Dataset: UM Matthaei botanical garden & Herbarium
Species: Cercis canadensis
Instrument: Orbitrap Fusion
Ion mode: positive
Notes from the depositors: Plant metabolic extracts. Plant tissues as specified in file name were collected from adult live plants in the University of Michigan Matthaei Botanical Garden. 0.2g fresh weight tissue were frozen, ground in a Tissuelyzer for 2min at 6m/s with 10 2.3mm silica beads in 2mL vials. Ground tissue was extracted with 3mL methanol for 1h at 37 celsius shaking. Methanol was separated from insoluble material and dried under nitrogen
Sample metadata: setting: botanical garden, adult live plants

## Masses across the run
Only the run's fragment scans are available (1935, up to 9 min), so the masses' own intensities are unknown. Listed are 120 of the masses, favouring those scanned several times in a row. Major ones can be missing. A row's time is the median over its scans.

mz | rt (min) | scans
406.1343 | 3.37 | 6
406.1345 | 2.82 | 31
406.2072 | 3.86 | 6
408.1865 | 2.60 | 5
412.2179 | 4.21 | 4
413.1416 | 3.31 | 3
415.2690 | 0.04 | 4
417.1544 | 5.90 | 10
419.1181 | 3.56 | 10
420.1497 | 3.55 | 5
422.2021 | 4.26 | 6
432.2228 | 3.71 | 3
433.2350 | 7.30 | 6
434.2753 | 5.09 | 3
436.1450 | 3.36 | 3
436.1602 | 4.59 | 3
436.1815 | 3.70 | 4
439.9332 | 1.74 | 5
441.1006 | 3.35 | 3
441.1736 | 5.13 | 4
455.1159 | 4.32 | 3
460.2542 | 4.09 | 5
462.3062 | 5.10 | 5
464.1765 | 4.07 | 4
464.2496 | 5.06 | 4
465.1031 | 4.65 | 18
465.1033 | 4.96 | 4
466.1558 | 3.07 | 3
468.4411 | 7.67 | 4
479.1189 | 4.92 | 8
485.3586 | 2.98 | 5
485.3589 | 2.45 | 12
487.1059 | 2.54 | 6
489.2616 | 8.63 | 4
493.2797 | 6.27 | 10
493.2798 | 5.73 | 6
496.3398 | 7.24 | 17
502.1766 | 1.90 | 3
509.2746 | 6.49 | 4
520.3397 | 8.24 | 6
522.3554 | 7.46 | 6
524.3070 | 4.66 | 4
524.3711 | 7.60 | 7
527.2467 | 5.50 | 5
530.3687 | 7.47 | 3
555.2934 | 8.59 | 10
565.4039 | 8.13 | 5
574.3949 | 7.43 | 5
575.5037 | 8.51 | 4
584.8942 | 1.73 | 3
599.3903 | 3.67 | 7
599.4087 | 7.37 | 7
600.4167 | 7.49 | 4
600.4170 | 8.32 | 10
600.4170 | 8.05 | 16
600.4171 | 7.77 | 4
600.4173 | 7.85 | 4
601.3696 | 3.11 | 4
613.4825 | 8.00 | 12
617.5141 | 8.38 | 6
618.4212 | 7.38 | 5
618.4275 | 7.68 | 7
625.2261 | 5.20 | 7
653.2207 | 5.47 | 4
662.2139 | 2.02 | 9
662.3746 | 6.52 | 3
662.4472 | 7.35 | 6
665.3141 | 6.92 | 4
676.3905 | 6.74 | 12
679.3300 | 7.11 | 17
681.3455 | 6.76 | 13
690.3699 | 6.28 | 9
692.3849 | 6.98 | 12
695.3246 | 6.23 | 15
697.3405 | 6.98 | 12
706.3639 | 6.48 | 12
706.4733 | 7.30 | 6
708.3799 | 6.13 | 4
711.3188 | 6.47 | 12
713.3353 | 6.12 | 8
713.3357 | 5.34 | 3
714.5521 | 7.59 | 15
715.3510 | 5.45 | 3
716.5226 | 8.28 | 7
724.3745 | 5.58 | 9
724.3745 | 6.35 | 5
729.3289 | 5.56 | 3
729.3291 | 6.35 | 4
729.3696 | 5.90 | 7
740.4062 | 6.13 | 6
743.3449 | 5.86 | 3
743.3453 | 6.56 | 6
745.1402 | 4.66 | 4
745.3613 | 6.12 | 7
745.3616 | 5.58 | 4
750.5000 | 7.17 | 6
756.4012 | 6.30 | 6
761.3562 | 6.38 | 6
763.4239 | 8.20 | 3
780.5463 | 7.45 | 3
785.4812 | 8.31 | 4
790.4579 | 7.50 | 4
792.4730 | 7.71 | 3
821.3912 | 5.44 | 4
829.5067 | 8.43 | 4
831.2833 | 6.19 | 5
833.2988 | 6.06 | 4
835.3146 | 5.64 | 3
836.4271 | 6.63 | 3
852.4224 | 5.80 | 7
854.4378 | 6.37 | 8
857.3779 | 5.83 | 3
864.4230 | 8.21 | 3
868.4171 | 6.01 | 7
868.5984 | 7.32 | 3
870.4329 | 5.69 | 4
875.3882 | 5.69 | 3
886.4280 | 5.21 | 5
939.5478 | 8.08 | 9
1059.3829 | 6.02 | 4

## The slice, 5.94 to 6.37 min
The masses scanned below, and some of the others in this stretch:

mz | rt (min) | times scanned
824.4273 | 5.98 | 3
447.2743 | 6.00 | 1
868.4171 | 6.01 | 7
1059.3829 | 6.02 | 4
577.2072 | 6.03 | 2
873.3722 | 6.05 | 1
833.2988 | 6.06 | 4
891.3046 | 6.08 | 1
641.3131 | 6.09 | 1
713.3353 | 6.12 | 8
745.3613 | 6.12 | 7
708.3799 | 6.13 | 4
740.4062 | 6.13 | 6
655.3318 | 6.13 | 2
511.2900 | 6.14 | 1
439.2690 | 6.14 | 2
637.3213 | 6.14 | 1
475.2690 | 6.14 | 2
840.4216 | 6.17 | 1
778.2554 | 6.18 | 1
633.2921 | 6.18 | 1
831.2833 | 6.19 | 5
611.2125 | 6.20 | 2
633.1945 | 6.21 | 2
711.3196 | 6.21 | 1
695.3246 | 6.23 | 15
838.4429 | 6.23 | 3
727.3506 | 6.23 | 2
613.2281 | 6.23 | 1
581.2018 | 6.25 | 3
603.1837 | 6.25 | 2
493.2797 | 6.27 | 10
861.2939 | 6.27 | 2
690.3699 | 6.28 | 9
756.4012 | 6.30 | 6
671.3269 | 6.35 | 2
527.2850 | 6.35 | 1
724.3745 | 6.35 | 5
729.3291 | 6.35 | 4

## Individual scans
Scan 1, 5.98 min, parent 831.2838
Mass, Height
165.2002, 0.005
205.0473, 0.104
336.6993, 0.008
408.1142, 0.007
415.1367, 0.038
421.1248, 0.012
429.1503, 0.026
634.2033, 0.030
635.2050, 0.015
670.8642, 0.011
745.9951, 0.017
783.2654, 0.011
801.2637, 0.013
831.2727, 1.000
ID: Best ion formula, uncertain: C42H48NaO16+.
Peak assignments:
205.0473 C9H10NaO4+
415.1367 C20H24NaO8+
421.1248 C31H17O2+
429.1503 C30H21O3+
634.2033 C32H35NaO12+•
783.2654 C41H44NaO14+

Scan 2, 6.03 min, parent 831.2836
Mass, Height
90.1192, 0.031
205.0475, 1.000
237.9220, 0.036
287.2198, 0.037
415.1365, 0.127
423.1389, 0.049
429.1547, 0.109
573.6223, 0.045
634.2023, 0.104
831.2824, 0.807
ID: Likely formula C42H48O16 ([M+Na]+, ion C42H48NaO16+).
Candidates for C42H48O16 [M+Na]+, with the chance of each:
COc1cc(C(O)C(CO)Oc2c(OC)cc(C(O)C(CO)Oc3c(OC)cc(C4Oc5c(OC)cc(C=CC=O)cc5C4CO)cc3OC)cc2OC)ccc1O 28%
COc1cc(C(O)C(CO)Oc2c(OC)cc(C3Oc4c(OC)cc(C=CC=O)cc4C3CO)cc2OC)ccc1OC(CO)C(O)c1cc(OC)c(O)c(OC)c1 (in silico) 8%
none of these 64%
Peak assignments:
205.0475 C9H10NaO4+
423.1389 C31H19O2+
831.2824 C42H48NaO16+ (precursor)

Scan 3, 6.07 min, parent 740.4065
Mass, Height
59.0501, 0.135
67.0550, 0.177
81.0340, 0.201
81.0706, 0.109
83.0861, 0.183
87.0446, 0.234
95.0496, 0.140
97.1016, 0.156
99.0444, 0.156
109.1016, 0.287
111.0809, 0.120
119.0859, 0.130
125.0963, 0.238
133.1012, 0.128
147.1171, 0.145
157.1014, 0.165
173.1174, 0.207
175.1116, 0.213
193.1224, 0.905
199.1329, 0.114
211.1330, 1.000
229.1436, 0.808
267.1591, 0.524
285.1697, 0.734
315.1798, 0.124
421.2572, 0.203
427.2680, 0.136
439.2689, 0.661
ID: Small ions: 173.1174 C9H17O3+, 157.1014 C12H13+, 147.1171 C11H15+, 133.1012 C10H13+, 125.0963 C8H13O+, 119.0859 C9H11+, 111.0809 C7H11O+, 109.1016 C8H13+, 99.0444 C5H7O2+, 97.1016 C7H13+, 95.0496 C6H7O+, 87.0446 C4H7O2+, 83.0861 C6H11+, 81.0706 C6H9+, 81.0340 C5H5O+. No confident formula. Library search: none.

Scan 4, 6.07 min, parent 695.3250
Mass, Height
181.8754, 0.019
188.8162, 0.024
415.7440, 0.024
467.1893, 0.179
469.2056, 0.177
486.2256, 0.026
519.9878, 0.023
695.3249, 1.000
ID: Formula candidates: C33H52NaO14+, score 0.37; C28H56O17P+, score 0.10. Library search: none.

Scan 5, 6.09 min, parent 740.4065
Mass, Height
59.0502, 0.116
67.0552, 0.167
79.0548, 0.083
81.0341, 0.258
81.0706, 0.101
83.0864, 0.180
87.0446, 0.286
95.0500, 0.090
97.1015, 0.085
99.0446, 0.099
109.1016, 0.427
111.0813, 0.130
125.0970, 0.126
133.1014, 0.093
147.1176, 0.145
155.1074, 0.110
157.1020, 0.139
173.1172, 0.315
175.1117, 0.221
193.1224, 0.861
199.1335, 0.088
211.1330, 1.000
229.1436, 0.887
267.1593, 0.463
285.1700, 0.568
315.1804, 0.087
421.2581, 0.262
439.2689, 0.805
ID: Small ions: 157.1020 C12H13+, 155.1074 C9H15O2+, 147.1176 C11H15+, 133.1014 C10H13+, 125.0970 C8H13O+, 111.0813 C7H11O+, 109.1016 C8H13+, 99.0446 C5H7O2+, 97.1015 C7H13+, 87.0446 C4H7O2+, 81.0706 C6H9+, 81.0341 C5H5O+, 79.0548 C6H7+. No confident formula. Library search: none.

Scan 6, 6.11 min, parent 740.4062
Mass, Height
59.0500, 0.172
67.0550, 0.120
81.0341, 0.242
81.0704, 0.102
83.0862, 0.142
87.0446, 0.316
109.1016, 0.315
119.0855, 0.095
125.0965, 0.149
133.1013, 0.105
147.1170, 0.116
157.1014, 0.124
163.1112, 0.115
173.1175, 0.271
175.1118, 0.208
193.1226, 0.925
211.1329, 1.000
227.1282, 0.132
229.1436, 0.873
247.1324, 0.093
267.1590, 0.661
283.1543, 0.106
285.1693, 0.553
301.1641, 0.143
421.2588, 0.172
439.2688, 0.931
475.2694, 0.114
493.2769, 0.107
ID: Small ions: 173.1175 C9H17O3+, 157.1014 C12H13+, 147.1170 C11H15+, 133.1013 C10H13+, 125.0965 C8H13O+, 119.0855 C9H11+, 109.1016 C8H13+, 87.0446 C4H7O2+, 83.0862 C6H11+, 81.0704 C6H9+, 81.0341 C5H5O+. No confident formula. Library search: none.

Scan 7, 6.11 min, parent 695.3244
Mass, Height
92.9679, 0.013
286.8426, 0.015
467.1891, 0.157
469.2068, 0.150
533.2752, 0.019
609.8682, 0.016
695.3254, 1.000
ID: Best ion formula, uncertain: C33H52NaO14+.
Peak assignments:
467.1891 C21H32NaO10+
469.2068 C21H34NaO10+
533.2752 C27H42NaO9+
695.3254 C33H52NaO14+ (precursor)

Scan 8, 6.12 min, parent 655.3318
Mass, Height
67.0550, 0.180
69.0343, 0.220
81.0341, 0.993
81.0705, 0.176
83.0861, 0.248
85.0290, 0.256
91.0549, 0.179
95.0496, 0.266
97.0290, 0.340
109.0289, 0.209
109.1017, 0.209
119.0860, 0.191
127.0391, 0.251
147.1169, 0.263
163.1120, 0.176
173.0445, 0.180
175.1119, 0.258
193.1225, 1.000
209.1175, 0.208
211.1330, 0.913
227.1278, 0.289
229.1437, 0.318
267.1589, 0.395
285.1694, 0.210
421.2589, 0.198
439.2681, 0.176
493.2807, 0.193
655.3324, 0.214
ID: Best ion formula, uncertain: C33H51O13+.
Peak assignments:
67.0550 C5H7+
69.0343 C4H5O+
81.0341 C5H5O+
81.0705 C6H9+
83.0861 C6H11+
85.0290 C4H5O2+
91.0549 C7H7+
95.0496 C6H7O+
97.0290 C5H5O2+
109.0289 C6H5O2+
109.1017 C8H13+
119.0860 C9H11+
127.0391 C6H7O3+
147.1169 C11H15+
163.1120 C11H15O+
173.0445 C7H9O5+
175.1119 C12H15O+
193.1225 C12H17O2+
209.1175 C12H17O3+
211.1330 C12H19O3+
227.1278 C12H19O4+
229.1437 C12H21O4+
421.2589 C24H37O6+
493.2807 C27H41O8+
655.3324 C33H51O13+ (precursor)

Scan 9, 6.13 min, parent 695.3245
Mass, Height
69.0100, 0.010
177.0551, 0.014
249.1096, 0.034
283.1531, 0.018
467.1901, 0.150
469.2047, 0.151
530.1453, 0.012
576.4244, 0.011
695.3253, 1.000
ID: Best ion formula, uncertain: C33H52NaO14+.
Peak assignments:
177.0551 C10H9O3+
283.1531 C13H24NaO5+
467.1901 C21H32NaO10+
469.2047 C21H34NaO10+
695.3253 C33H52NaO14+ (precursor)

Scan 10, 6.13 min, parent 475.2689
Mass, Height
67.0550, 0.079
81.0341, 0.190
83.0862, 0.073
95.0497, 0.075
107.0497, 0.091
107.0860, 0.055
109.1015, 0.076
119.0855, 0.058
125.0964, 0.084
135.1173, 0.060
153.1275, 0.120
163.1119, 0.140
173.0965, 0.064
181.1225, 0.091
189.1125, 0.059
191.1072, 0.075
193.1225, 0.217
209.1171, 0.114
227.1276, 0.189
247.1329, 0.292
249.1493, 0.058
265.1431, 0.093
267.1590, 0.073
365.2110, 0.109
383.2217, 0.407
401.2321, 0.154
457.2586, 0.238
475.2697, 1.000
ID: The ion is C27H39O7+.
Peak assignments:
67.0550 C5H7+
81.0341 C5H5O+
83.0862 C6H11+
95.0497 C6H7O+
107.0497 C7H7O+
107.0860 C8H11+
109.1015 C8H13+
119.0855 C9H11+
125.0964 C8H13O+
135.1173 C10H15+
153.1275 C10H17O+
163.1119 C11H15O+
173.0965 C12H13O+
181.1225 C11H17O2+
189.1125 C9H17O4+
191.1072 C12H15O2+
193.1225 C12H17O2+
209.1171 C12H17O3+
247.1329 C15H19O3+
249.1493 C15H21O3+
475.2697 C27H39O7+ (precursor)

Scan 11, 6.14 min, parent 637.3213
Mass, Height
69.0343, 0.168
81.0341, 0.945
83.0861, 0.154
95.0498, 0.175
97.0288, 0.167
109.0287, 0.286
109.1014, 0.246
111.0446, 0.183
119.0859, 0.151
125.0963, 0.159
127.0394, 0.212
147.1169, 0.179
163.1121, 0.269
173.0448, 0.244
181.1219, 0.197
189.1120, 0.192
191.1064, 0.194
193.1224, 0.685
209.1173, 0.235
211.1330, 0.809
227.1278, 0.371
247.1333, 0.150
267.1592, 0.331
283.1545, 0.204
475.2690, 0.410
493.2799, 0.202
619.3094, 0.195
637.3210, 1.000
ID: Best ion formula, uncertain: C33H49O12+. Another ion of the same compound would help confirm this.
Peak assignments:
69.0343 C4H5O+
81.0341 C5H5O+
83.0861 C6H11+
95.0498 C6H7O+
97.0288 C5H5O2+
109.0287 C6H5O2+
109.1014 C8H13+
111.0446 C6H7O2+
119.0859 C9H11+
125.0963 C8H13O+
127.0394 C6H7O3+
147.1169 C11H15+
163.1121 C11H15O+
173.0448 C7H9O5+
189.1120 C9H17O4+
191.1064 C12H15O2+
193.1224 C12H17O2+
209.1173 C12H17O3+
211.1330 C12H19O3+
227.1278 C12H19O4+
247.1333 C15H19O3+
267.1592 C15H23O4+
283.1545 C15H23O5+
493.2799 C27H41O8+
637.3210 C33H49O12+ (precursor)

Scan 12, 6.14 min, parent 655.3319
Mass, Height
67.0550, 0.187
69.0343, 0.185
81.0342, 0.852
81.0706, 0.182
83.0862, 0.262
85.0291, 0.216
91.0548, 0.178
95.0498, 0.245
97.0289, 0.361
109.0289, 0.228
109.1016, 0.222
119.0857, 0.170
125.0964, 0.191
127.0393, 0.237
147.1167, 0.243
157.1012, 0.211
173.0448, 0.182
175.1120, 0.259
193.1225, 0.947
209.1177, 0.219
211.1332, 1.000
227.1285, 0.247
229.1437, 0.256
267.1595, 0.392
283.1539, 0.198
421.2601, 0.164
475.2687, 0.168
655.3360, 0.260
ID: Best ion formula, uncertain: C33H51O13+.
Peak assignments:
67.0550 C5H7+
69.0343 C4H5O+
81.0342 C5H5O+
81.0706 C6H9+
83.0862 C6H11+
85.0291 C4H5O2+
91.0548 C7H7+
95.0498 C6H7O+
97.0289 C5H5O2+
109.0289 C6H5O2+
109.1016 C8H13+
119.0857 C9H11+
125.0964 C8H13O+
127.0393 C6H7O3+
147.1167 C11H15+
157.1012 C12H13+
173.0448 C7H9O5+
175.1120 C12H15O+
193.1225 C12H17O2+
209.1177 C12H17O3+
211.1332 C12H19O3+
227.1285 C12H19O4+
229.1437 C12H21O4+
267.1595 C15H23O4+
421.2601 C24H37O6+
655.3360 C33H51O13+ (precursor)

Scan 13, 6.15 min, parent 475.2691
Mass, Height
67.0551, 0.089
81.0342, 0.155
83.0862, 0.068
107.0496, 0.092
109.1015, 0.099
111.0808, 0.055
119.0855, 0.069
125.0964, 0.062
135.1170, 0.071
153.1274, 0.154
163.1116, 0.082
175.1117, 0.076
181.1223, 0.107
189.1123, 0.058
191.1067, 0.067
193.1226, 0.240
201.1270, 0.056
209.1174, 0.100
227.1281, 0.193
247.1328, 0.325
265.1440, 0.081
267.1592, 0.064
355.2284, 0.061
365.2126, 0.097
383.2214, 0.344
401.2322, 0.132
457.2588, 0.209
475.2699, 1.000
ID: The ion is C27H39O7+.
Peak assignments:
67.0551 C5H7+
81.0342 C5H5O+
83.0862 C6H11+
107.0496 C7H7O+
109.1015 C8H13+
111.0808 C7H11O+
119.0855 C9H11+
125.0964 C8H13O+
135.1170 C10H15+
153.1274 C10H17O+
163.1116 C11H15O+
175.1117 C12H15O+
181.1223 C11H17O2+
189.1123 C9H17O4+
191.1067 C12H15O2+
193.1226 C12H17O2+
209.1174 C12H17O3+
227.1281 C12H19O4+
247.1328 C15H19O3+
265.1440 C15H21O4+
267.1592 C15H23O4+
355.2284 C23H31O3+
365.2126 C24H29O3+
457.2588 C27H37O6+
475.2699 C27H39O7+ (precursor)

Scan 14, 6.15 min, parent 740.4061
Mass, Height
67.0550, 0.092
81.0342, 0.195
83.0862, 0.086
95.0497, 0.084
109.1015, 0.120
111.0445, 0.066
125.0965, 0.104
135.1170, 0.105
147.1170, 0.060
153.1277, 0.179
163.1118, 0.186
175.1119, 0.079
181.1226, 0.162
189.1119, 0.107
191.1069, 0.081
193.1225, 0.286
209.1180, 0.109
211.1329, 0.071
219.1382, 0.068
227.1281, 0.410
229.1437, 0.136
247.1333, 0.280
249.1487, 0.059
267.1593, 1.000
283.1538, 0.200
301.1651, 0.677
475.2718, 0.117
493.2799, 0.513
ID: Best ion formula, uncertain: C34H62NO16+.
Peak assignments:
67.0550 C5H7+
81.0342 C5H5O+
83.0862 C6H11+
95.0497 C6H7O+
109.1015 C8H13+
111.0445 C6H7O2+
125.0965 C8H13O+
135.1170 C10H15+
147.1170 C11H15+
153.1277 C10H17O+
163.1118 C11H15O+
175.1119 C12H15O+
181.1226 C11H17O2+
189.1119 C9H17O4+
191.1069 C12H15O2+
193.1225 C12H17O2+
209.1180 C12H17O3+
211.1329 C12H19O3+
219.1382 C14H19O2+
227.1281 C12H19O4+
229.1437 C12H21O4+
247.1333 C15H19O3+
249.1487 C15H21O3+
267.1593 C15H23O4+
301.1651 C15H25O6+

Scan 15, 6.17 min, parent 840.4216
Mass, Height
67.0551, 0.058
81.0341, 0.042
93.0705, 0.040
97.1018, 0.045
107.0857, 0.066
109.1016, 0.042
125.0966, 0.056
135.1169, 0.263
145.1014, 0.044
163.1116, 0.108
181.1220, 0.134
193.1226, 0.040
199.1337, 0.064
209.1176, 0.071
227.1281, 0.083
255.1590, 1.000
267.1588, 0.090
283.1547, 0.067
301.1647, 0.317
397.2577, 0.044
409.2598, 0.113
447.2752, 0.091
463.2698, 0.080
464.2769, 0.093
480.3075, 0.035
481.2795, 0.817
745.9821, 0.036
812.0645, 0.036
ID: Best ion formula, uncertain: C38H66NO19+. Another ion of the same compound would help confirm this.
Peak assignments:
67.0551 C5H7+
81.0341 C5H5O+
97.1018 C7H13+
107.0857 C8H11+
109.1016 C8H13+
125.0966 C8H13O+
135.1169 C10H15+
145.1014 C11H13+
163.1116 C11H15O+
181.1220 C11H17O2+
199.1337 C11H19O3+
209.1176 C12H17O3+
227.1281 C12H19O4+
255.1590 C14H23O4+
283.1547 C15H23O5+
301.1647 C15H25O6+
409.2598 C23H37O6+
447.2752 C26H39O6+
463.2698 C26H39O7+

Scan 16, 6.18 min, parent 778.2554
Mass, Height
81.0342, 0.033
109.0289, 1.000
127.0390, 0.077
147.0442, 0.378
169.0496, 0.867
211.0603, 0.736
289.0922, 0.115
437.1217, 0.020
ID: Likely formula C36H40O18 ([M+NH4]+, ion C36H44NO18+). Likely class: Carboxylic acids and derivatives.
Candidates for C36H40O18 [M+NH4]+, with the chance of each:
CC(=O)OCC1OC(OC2(CO)OC(COC(=O)C=Cc3ccc(O)cc3)C(O)C2OC(=O)C=Cc2ccc(O)cc2)C(OC(C)=O)C(O)C1OC(C)=O (in silico) 11%
CC(=O)OCC1OC(OC2(COC(C)=O)OC(COC(=O)C=Cc3ccc(O)cc3)C(O)C2OC(=O)C=Cc2ccc(O)cc2)C(OC(C)=O)C(O)C1O 7%
CC(=O)OCC1OC(OC2OC=CC3C(OC(=O)C=Cc4ccc(OC(C)=O)cc4)C4OC4(COC(C)=O)C23)C(OC(C)=O)C(OC(C)=O)C1OC(C)=O 5%
none of these 77%
Peak assignments:
109.0289 C6H5O2+
127.0390 C6H7O3+
147.0442 C9H7O2+
169.0496 C8H9O4+
211.0603 C10H11O5+
289.0922 C12H17O8+

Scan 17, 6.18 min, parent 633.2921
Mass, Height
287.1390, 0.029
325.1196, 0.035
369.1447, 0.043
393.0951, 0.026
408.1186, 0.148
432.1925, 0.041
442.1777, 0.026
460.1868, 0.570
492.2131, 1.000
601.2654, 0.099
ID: Best ion formula, uncertain: C34H41N4O8+. Another ion of the same compound would help confirm this.

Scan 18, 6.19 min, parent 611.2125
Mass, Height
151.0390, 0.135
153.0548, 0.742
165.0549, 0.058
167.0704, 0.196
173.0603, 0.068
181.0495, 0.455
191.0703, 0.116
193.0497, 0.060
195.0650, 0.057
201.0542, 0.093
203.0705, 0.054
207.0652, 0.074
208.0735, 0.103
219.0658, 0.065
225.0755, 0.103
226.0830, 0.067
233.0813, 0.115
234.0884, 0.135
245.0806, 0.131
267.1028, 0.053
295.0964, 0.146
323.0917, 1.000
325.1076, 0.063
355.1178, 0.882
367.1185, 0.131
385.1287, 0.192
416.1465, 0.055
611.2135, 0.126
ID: Likely formula C32H34O12 ([M+H]+, ion C32H35O12+).
Candidates for C32H34O12 [M+H]+, with the chance of each:
COc1cc(C(=O)C(CO)Oc2c(OC)cc(C3Oc4c(OC)cc(C=CC=O)cc4C3CO)cc2OC)cc(OC)c1O (in silico) 12%
none of these 88%
Peak assignments:
151.0390 C8H7O3+
153.0548 C8H9O3+
165.0549 C9H9O3+
167.0704 C9H11O3+
173.0603 C11H9O2+
181.0495 C9H9O4+
191.0703 C11H11O3+
193.0497 C10H9O4+
195.0650 C10H11O4+
203.0705 C12H11O3+
207.0652 C11H11O4+
208.0735 C11H12O4+•
219.0658 C12H11O4+
233.0813 C13H13O4+
267.1028 C17H15O3+
323.0917 C19H15O5+
325.1076 C19H17O5+
367.1185 C21H19O6+
385.1287 C21H21O7+
611.2135 C32H35O12+ (precursor)

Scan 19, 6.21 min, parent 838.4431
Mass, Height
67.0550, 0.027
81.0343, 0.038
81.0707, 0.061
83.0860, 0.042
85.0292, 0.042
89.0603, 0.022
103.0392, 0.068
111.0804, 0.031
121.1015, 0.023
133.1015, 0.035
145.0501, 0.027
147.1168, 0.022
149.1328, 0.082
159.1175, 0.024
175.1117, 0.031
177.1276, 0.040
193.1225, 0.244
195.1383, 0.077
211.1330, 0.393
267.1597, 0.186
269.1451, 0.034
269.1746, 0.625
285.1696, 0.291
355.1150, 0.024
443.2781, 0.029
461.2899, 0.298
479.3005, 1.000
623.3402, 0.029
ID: Best ion formula, uncertain: C39H68NO18+.

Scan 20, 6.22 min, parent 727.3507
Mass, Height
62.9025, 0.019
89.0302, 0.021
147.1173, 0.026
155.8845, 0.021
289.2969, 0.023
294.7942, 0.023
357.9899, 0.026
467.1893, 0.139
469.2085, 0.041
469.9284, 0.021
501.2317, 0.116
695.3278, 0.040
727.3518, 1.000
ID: Neutral losses: CH4O to 695.3278. Small ions: 147.1173 C11H15+. No confident formula. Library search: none.

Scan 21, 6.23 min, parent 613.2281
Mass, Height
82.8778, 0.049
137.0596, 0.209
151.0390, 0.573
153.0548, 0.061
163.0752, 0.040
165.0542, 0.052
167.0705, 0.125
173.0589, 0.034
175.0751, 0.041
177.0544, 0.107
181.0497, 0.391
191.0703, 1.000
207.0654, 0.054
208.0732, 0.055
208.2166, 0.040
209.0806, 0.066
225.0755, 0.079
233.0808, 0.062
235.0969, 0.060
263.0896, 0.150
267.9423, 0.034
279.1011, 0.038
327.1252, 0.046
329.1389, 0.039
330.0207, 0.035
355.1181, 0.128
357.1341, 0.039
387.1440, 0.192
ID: Likely formula C32H36O12 ([M+H]+, ion C32H37O12+). Likely class: Furanoid lignans.
Peak assignments:
137.0596 C8H9O2+
151.0390 C8H7O3+
153.0548 C8H9O3+
163.0752 C10H11O2+
167.0705 C9H11O3+
175.0751 C11H11O2+
177.0544 C10H9O3+
181.0497 C9H9O4+
191.0703 C11H11O3+
207.0654 C11H11O4+
209.0806 C11H13O4+
233.0808 C13H13O4+
235.0969 C13H15O4+
355.1181 C20H19O6+

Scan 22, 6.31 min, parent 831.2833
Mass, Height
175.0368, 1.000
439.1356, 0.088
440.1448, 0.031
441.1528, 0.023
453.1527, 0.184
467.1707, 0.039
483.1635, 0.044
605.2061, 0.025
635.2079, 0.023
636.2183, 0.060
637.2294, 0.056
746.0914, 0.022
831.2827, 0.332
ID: Likely formula C42H48O16 ([M+Na]+, ion C42H48NaO16+).
Candidates for C42H48O16 [M+Na]+, with the chance of each:
COc1cc(C(=O)C(CO)Oc2c(OC)cc(C3OCC4C(c5cc(OC)c(OC(CO)C(O)c6ccc(O)c(OC)c6)c(OC)c5)OCC34)cc2OC)ccc1O (in silico) 7%
COc1cc(C(=O)C(CO)Oc2ccc(C(O)C(CO)Oc3c(OC)cc(C4OCC5C(c6cc(OC)c(O)c(OC)c6)OCC45)cc3OC)cc2OC)ccc1O (in silico) 3%
COc1cc(C(=O)C(CO)Oc2c(OC)cc(C3OCC4C(c5cc(OC)c(OC(CO)C(O)c6cccc(O)c6OC)c(OC)c5)OCC34)cc2OC)ccc1O (in silico) 3%
none of these 87%
Peak assignments:
175.0368 C8H8NaO3+
439.1356 C31H19O3+
453.1527 C23H26NaO8+
483.1635 C24H28NaO9+
831.2827 C42H48NaO16+ (precursor)

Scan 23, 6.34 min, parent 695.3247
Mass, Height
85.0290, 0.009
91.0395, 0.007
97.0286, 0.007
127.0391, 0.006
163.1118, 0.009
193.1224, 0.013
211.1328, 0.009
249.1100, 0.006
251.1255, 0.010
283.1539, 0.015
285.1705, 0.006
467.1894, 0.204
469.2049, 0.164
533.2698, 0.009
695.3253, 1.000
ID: Best ion formula, uncertain: C33H52NaO14+.
Peak assignments:
85.0290 C4H5O2+
163.1118 C11H15O+
193.1224 C12H17O2+
211.1328 C12H19O3+
251.1255 C12H20NaO4+
467.1894 C21H32NaO10+
469.2049 C21H34NaO10+
695.3253 C33H52NaO14+ (precursor)

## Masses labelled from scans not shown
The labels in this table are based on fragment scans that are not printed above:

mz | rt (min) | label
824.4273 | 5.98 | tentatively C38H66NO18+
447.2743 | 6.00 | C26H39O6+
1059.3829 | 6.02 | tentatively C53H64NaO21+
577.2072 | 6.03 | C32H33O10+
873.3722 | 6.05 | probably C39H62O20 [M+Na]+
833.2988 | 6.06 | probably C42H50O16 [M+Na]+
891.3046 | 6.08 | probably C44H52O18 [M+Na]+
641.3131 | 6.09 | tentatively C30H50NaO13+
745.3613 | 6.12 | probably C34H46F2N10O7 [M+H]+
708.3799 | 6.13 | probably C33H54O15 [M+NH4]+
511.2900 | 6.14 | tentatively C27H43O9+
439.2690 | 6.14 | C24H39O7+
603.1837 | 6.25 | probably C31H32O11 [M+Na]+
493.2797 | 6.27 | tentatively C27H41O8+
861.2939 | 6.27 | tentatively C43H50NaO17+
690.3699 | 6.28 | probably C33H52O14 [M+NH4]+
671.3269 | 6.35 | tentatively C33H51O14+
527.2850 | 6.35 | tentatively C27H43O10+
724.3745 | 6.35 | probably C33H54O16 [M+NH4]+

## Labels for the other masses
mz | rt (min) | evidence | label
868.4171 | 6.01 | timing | probably [M+NH4]+ of the molecule that gives 873.3722 (C39H62O20)
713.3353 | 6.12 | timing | probably [M+Na]+ of the molecule that gives 708.3799 (C33H54O15)
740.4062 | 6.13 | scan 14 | tentatively C34H62NO16+
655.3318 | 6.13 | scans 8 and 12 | tentatively C33H51O13+
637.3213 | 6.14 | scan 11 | tentatively C33H49O12+
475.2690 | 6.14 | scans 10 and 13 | C27H39O7+
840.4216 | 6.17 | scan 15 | tentatively C38H66NO19+
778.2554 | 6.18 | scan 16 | probably C36H40O18 [M+NH4]+
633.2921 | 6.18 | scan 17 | tentatively C34H41N4O8+
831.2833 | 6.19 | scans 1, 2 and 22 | probably C42H48O16 [M+Na]+
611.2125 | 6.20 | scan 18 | probably C32H34O12 [M+H]+
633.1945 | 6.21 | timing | probably [M+Na]+ of the molecule that gives 611.2125 (C32H34O12)
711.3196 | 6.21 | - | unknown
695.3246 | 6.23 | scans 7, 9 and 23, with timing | probably [M+Na]+ of the molecule that gives 690.3699 (C33H52O14)
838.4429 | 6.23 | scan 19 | tentatively C39H68NO18+
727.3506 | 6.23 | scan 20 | unknown
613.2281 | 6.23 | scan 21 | probably C32H36O12 [M+H]+
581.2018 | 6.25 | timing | probably [M+H]+ of the molecule that gives 603.1837 (C31H32O11)
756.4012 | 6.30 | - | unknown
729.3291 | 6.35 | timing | probably [M+Na]+ of the molecule that gives 724.3745 (C33H54O16)

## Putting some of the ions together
- At 6.05 min, 2 masses probably come from one molecule, C39H62O20: 873.3722 [M+Na]+ and 868.4171 [M+NH4]+.
- At 6.13 min, 2 masses probably come from one molecule, C33H54O15: 708.3799 [M+NH4]+ and 713.3353 [M+Na]+.
- At 6.20 min, 2 masses probably come from one molecule, C32H34O12: 611.2125 [M+H]+ and 633.1945 [M+Na]+.
- At 6.25 min, 2 masses probably come from one molecule, C31H32O11: 603.1837 [M+Na]+ and 581.2018 [M+H]+.
- At 6.28 min, 2 masses probably come from one molecule, C33H52O14: 690.3699 [M+NH4]+ and 695.3246 [M+Na]+.
- At 6.35 min, 2 masses probably come from one molecule, C33H54O16: 724.3745 [M+NH4]+ and 729.3291 [M+Na]+.